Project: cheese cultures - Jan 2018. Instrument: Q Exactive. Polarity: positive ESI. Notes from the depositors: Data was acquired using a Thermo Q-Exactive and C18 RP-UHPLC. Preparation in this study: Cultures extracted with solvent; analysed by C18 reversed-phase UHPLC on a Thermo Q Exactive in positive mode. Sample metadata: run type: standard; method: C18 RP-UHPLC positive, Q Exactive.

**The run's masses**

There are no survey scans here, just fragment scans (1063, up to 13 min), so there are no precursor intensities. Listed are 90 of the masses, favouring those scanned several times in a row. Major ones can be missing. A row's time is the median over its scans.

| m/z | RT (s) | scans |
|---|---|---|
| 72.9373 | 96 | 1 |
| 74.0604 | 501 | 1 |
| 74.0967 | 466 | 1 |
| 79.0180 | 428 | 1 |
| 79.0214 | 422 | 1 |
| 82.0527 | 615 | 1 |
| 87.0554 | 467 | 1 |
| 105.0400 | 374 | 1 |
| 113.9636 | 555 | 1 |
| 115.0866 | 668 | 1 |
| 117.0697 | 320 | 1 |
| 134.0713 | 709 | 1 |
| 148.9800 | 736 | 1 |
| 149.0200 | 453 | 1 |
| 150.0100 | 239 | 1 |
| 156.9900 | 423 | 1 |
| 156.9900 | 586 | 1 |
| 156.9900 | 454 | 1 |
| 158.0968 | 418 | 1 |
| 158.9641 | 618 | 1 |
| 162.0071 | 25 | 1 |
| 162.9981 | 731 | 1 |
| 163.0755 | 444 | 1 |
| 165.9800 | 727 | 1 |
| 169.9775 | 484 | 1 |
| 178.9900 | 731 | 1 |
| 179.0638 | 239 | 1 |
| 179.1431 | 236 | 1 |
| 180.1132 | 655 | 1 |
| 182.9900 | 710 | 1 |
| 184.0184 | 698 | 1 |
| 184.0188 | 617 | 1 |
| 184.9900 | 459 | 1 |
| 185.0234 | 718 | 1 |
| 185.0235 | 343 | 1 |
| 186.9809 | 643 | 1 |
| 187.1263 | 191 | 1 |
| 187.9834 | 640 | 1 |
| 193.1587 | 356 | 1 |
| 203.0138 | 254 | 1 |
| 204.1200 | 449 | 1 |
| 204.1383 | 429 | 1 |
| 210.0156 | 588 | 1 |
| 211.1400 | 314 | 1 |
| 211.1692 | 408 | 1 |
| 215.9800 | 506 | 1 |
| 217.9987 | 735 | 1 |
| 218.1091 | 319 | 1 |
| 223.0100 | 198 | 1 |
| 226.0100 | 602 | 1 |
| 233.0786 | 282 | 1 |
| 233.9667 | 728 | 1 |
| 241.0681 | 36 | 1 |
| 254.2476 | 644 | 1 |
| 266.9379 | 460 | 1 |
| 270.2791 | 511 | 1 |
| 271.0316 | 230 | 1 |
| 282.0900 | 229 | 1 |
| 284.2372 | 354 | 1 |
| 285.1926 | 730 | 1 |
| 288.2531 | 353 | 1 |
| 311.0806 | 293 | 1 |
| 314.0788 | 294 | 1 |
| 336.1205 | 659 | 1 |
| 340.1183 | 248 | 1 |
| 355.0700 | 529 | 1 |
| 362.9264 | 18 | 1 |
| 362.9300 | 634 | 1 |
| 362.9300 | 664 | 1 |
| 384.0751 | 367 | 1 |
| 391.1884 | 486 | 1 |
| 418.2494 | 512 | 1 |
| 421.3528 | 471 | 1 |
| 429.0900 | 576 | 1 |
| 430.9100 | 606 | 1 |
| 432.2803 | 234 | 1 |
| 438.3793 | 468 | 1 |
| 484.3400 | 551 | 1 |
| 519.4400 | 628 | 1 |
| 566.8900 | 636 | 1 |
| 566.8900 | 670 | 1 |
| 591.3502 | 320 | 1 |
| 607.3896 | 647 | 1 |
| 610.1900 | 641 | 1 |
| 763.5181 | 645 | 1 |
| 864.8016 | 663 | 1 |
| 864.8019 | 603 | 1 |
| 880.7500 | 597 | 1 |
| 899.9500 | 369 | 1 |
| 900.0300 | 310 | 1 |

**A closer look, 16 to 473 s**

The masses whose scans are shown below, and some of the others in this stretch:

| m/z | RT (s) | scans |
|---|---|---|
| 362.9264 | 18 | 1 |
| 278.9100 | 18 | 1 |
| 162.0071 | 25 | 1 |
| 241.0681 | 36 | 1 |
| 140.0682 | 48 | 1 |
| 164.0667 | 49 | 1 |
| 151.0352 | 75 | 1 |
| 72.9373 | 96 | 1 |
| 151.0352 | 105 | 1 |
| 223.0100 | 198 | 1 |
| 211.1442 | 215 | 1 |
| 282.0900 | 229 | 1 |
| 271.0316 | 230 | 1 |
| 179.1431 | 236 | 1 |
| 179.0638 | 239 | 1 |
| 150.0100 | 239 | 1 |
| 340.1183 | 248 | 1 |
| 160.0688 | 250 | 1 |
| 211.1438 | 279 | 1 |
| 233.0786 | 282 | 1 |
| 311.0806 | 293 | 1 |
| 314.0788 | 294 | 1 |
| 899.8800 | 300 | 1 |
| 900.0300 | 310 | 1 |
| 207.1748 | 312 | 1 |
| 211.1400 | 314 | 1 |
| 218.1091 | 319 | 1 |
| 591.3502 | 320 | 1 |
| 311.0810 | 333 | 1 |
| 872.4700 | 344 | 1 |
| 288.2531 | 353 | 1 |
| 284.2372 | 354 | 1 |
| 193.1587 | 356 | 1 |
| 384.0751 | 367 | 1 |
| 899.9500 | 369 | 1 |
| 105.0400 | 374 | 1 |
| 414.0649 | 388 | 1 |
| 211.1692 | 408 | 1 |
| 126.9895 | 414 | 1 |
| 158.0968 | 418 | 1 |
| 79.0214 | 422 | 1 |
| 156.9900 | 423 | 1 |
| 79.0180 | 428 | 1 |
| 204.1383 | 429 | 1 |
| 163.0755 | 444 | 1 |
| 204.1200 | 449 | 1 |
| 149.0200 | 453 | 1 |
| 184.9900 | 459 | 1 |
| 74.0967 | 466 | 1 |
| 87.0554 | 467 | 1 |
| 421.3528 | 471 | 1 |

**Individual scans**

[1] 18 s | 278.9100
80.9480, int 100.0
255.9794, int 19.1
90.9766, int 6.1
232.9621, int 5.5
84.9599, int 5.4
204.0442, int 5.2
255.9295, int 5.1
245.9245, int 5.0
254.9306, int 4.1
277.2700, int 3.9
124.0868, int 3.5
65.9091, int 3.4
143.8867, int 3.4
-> Likely inorganic or metal-containing ion.

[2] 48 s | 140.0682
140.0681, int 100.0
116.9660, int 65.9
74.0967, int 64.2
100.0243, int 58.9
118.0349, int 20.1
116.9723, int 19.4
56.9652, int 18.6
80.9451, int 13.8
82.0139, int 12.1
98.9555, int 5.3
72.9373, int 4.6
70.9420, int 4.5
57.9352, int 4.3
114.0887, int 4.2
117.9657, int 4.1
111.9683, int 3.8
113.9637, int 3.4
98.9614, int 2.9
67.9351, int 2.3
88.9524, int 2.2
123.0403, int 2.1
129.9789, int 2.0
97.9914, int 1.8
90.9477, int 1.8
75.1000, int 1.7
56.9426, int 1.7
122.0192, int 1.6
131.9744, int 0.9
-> Best ion formula, uncertain: C5H11NNaO2+. This ion alone may not settle the call. Much of the strong signal is not assigned to this ion.

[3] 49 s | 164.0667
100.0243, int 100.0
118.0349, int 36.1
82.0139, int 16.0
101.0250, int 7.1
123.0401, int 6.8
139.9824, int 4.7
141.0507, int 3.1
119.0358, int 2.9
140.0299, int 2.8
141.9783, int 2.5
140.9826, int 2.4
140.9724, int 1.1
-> Reads as magnesium adduct ion (MgC6H10N3O+).

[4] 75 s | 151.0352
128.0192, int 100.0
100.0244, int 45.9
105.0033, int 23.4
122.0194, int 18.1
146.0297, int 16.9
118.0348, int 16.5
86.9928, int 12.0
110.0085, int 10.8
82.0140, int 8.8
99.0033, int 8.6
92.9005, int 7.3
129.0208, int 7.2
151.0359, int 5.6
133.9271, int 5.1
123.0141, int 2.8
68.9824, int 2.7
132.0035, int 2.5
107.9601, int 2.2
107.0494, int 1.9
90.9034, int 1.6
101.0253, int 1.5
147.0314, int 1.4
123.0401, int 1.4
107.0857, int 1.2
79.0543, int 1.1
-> Reads as magnesium adduct ion (MgC5H7N2O2+).

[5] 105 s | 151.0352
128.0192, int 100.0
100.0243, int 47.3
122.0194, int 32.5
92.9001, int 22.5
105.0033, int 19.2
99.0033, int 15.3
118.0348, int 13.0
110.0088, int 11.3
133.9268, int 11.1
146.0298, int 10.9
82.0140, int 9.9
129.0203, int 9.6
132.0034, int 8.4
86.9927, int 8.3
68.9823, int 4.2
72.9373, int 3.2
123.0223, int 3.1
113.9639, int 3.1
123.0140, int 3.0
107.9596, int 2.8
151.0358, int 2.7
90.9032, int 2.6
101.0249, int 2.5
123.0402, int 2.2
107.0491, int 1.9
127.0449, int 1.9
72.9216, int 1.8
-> Reads as magnesium adduct ion (MgC5H7N2O2+).

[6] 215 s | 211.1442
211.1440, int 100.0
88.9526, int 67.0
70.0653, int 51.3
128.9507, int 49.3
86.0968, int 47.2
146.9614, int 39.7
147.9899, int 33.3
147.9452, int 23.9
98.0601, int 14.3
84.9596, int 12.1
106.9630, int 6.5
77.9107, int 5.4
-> The ion is C11H19N2O2+. Much of the strong signal is not assigned to this ion.

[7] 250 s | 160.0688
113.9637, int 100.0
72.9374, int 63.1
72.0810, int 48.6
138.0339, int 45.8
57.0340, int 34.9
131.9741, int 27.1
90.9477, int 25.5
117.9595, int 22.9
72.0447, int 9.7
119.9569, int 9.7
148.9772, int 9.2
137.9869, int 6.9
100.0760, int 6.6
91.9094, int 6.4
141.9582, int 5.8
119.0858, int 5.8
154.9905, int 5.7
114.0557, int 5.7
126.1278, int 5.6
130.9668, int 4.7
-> Likely inorganic or metal-containing ion.

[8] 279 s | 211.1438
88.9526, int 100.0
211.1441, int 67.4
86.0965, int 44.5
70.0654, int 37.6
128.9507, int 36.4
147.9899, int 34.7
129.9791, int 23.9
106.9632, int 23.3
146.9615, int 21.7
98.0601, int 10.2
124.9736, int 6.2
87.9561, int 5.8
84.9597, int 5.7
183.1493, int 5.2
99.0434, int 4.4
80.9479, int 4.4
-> The ion is C11H19N2O2+. Much of the strong signal is not assigned to this ion.

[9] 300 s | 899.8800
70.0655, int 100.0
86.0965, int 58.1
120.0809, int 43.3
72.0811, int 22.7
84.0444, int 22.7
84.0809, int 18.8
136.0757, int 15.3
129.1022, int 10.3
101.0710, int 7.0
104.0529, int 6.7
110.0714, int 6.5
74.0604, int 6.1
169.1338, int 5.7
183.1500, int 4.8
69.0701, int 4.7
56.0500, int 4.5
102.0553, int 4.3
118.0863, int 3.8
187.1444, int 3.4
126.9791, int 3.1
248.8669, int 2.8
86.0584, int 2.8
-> By mass alone: 169.1338 C9H17N2O+, 136.0757 C8H10NO+, 129.1022 C6H13N2O+, 120.0809 C8H10N+, 101.0710 C4H9N2O+, 86.0965 C5H12N+, 84.0809 C5H10N+, 84.0444 C4H6NO+, 74.0604 C3H8NO+, 72.0811 C4H10N+, 70.0655 C4H8N+.

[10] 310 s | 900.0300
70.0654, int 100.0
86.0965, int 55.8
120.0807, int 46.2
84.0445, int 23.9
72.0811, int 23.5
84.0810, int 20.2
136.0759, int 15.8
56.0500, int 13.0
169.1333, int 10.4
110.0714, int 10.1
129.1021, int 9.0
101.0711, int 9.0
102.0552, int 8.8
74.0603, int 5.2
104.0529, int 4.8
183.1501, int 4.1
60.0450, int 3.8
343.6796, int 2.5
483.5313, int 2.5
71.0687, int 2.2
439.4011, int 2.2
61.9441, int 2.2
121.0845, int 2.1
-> By mass alone: 136.0759 C8H10NO+, 120.0807 C8H10N+, 102.0552 C4H8NO2+, 101.0711 C4H9N2O+, 86.0965 C5H12N+, 84.0810 C5H10N+, 84.0445 C4H6NO+, 74.0603 C3H8NO+, 72.0811 C4H10N+, 70.0654 C4H8N+, 56.0500 C3H6N+.

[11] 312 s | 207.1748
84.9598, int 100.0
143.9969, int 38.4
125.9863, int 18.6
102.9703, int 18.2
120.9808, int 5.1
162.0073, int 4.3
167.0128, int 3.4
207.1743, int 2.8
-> Best ion formula, uncertain: C14H23O+. This scan alone may not settle the call. Much of the strong signal is not assigned to this ion.

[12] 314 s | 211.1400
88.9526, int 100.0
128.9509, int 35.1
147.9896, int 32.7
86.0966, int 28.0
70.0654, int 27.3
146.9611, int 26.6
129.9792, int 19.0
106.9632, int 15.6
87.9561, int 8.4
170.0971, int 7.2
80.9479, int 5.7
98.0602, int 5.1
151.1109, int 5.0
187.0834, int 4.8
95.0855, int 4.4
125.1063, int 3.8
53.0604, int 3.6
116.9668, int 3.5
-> By mass alone: 86.0966 C5H12N+.

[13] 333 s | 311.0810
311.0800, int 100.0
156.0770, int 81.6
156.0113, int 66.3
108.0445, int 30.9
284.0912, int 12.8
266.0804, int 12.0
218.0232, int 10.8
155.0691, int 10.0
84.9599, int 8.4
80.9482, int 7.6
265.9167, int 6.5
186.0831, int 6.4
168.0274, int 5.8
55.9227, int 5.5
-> [M+H]+ of C12H14N4O4S; best candidate, uncertain: Sulfadimethoxine, COc1cc(NS(=O)(=O)c2ccc(N)cc2)nc(OC)n1. Likely class: Benzene and substituted derivatives.
Structure candidates for C12H14N4O4S [M+H]+, most likely first:
66% Sulfadimethoxine, COc1cc(NS(=O)(=O)c2ccc(N)cc2)nc(OC)n1
19% sulphamoprine, COc1cc(OC)nc(NS(=O)(=O)c2ccc(N)cc2)n1
7% Sulfadoxine, COc1ncnc(NS(=O)(=O)c2ccc(N)cc2)c1OC
8% none of these
Peak formulas, by exact mass:
311.0800 = C12H15N4O4S+ (precursor)
218.0232 = C6H8N3O4S+
156.0770 = C6H10N3O2+
156.0113 = C6H6NO2S+
155.0691 = C6H9N3O2+•
108.0445 = C6H6NO+

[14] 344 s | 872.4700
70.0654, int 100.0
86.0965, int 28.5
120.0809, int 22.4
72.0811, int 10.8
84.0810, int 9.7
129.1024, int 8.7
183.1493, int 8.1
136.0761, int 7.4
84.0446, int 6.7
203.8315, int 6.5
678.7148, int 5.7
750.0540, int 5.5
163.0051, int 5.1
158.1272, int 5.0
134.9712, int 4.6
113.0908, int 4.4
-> By mass alone: 136.0761 C8H10NO+, 129.1024 C6H13N2O+, 120.0809 C8H10N+, 86.0965 C5H12N+, 84.0810 C5H10N+, 84.0446 C4H6NO+, 72.0811 C4H10N+, 70.0654 C4H8N+.

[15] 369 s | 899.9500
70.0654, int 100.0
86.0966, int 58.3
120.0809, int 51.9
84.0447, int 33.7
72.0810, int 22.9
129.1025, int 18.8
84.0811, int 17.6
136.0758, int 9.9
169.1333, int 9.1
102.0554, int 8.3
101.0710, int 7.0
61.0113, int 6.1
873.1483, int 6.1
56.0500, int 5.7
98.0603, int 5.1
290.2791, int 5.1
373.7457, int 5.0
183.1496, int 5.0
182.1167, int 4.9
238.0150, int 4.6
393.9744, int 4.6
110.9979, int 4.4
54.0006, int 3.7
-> By mass alone: 136.0758 C8H10NO+, 129.1025 C6H13N2O+, 120.0809 C8H10N+, 102.0554 C4H8NO2+, 101.0710 C4H9N2O+, 98.0603 C5H8NO+, 86.0966 C5H12N+, 84.0811 C5H10N+, 84.0447 C4H6NO+, 72.0810 C4H10N+, 70.0654 C4H8N+, 56.0500 C3H6N+.

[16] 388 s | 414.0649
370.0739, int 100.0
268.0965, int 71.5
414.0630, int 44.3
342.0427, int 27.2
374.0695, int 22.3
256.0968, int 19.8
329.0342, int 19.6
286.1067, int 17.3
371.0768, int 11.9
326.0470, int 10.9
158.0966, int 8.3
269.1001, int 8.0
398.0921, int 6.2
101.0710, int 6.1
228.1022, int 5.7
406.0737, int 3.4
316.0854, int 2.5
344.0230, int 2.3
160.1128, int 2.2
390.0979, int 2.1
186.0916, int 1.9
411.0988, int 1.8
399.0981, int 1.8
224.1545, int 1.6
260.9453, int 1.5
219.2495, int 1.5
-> Mass differences fit CO2 to 370.0739. By mass alone: 158.0966 C11H12N+, 101.0710 C4H9N2O+. Candidate ion formulas, none certain: C20H16NO7S+ 0.18.

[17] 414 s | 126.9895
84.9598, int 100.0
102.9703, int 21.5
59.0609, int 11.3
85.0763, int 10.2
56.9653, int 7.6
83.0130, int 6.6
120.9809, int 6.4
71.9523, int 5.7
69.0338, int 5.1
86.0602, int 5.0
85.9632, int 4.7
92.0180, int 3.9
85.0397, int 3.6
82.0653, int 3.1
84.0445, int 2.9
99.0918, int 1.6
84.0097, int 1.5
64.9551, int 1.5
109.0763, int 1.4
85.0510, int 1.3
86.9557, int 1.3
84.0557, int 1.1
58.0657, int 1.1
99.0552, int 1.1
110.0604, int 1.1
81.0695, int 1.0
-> Likely inorganic or metal-containing ion.

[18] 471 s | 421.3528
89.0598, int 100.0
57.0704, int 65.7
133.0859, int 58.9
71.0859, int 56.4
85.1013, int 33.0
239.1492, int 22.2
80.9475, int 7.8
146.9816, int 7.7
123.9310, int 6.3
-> C23H49O6+; most likely C23H48O6 as [M+H]+. No structure assigned. Likely class: Organooxygen compounds.
Structure candidates for C23H48O6 [M+H]+, most likely first:
48% 2-[2-[2-[2-(2-tridecoxyethoxy)ethoxy]ethoxy]ethoxy]ethanol, CCCCCCCCCCCCCOCCOCCOCCOCCOCCO
52% none of these
Peak formulas, by exact mass:
239.1492 = C10H23O6+
85.1013 = C6H13+
71.0859 = C5H11+
57.0704 = C4H9+

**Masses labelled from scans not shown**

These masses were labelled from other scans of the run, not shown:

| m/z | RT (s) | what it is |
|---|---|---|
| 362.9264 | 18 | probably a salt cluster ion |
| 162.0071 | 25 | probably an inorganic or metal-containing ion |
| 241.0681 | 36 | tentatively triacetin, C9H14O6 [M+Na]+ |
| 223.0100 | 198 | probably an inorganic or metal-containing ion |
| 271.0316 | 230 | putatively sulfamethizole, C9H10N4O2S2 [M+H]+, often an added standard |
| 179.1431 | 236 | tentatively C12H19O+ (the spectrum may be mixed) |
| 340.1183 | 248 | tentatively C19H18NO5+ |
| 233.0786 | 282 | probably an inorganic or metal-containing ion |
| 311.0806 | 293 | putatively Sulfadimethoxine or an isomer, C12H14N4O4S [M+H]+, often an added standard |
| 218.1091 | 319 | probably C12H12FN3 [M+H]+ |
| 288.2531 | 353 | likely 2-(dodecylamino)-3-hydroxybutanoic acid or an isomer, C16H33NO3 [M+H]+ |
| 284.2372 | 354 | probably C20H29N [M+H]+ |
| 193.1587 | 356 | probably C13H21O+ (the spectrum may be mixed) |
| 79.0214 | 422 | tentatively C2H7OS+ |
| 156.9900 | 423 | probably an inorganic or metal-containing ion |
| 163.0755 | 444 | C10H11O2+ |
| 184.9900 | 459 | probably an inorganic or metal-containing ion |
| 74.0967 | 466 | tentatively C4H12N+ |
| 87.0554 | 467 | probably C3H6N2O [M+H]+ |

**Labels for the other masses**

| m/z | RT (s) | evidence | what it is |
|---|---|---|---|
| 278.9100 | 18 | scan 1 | probably an inorganic or metal-containing ion |
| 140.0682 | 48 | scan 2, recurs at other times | tentatively C5H11NNaO2+ (the spectrum may be mixed) (perhaps background, or a peak's tail) |
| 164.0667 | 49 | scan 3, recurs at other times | probably a magnesium adduct ion (perhaps background, or a peak's tail) |
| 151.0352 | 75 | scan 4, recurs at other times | probably a magnesium adduct ion (perhaps background, or a peak's tail) |
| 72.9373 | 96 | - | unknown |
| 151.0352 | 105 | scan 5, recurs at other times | probably a magnesium adduct ion (perhaps background, or a peak's tail) |
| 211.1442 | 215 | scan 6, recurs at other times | probably C11H19N2O2+ (the spectrum may be mixed) (perhaps background, or a peak's tail) |
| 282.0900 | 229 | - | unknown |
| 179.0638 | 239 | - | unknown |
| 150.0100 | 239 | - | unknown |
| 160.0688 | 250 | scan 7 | probably an inorganic or metal-containing ion |
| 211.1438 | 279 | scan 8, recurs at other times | probably C11H19N2O2+ (the spectrum may be mixed) (perhaps background, or a peak's tail) |
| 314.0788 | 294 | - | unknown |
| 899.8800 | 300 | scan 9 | unknown |
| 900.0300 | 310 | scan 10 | unknown |
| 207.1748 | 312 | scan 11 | tentatively C14H23O+ (the spectrum may be mixed) |
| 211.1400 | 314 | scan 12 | unknown |
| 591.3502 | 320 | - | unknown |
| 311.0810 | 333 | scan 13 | tentatively Sulfadimethoxine, C12H14N4O4S [M+H]+, often an added standard |
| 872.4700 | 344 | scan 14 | unknown |
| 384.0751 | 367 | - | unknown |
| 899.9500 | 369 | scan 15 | unknown |
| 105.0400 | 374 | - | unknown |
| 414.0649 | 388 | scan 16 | unknown |
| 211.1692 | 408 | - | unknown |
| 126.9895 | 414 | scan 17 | probably an inorganic or metal-containing ion |
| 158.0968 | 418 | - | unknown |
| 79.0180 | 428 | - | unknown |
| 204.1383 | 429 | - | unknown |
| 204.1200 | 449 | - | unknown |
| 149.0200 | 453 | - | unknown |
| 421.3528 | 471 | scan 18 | probably C23H48O6 [M+H]+ |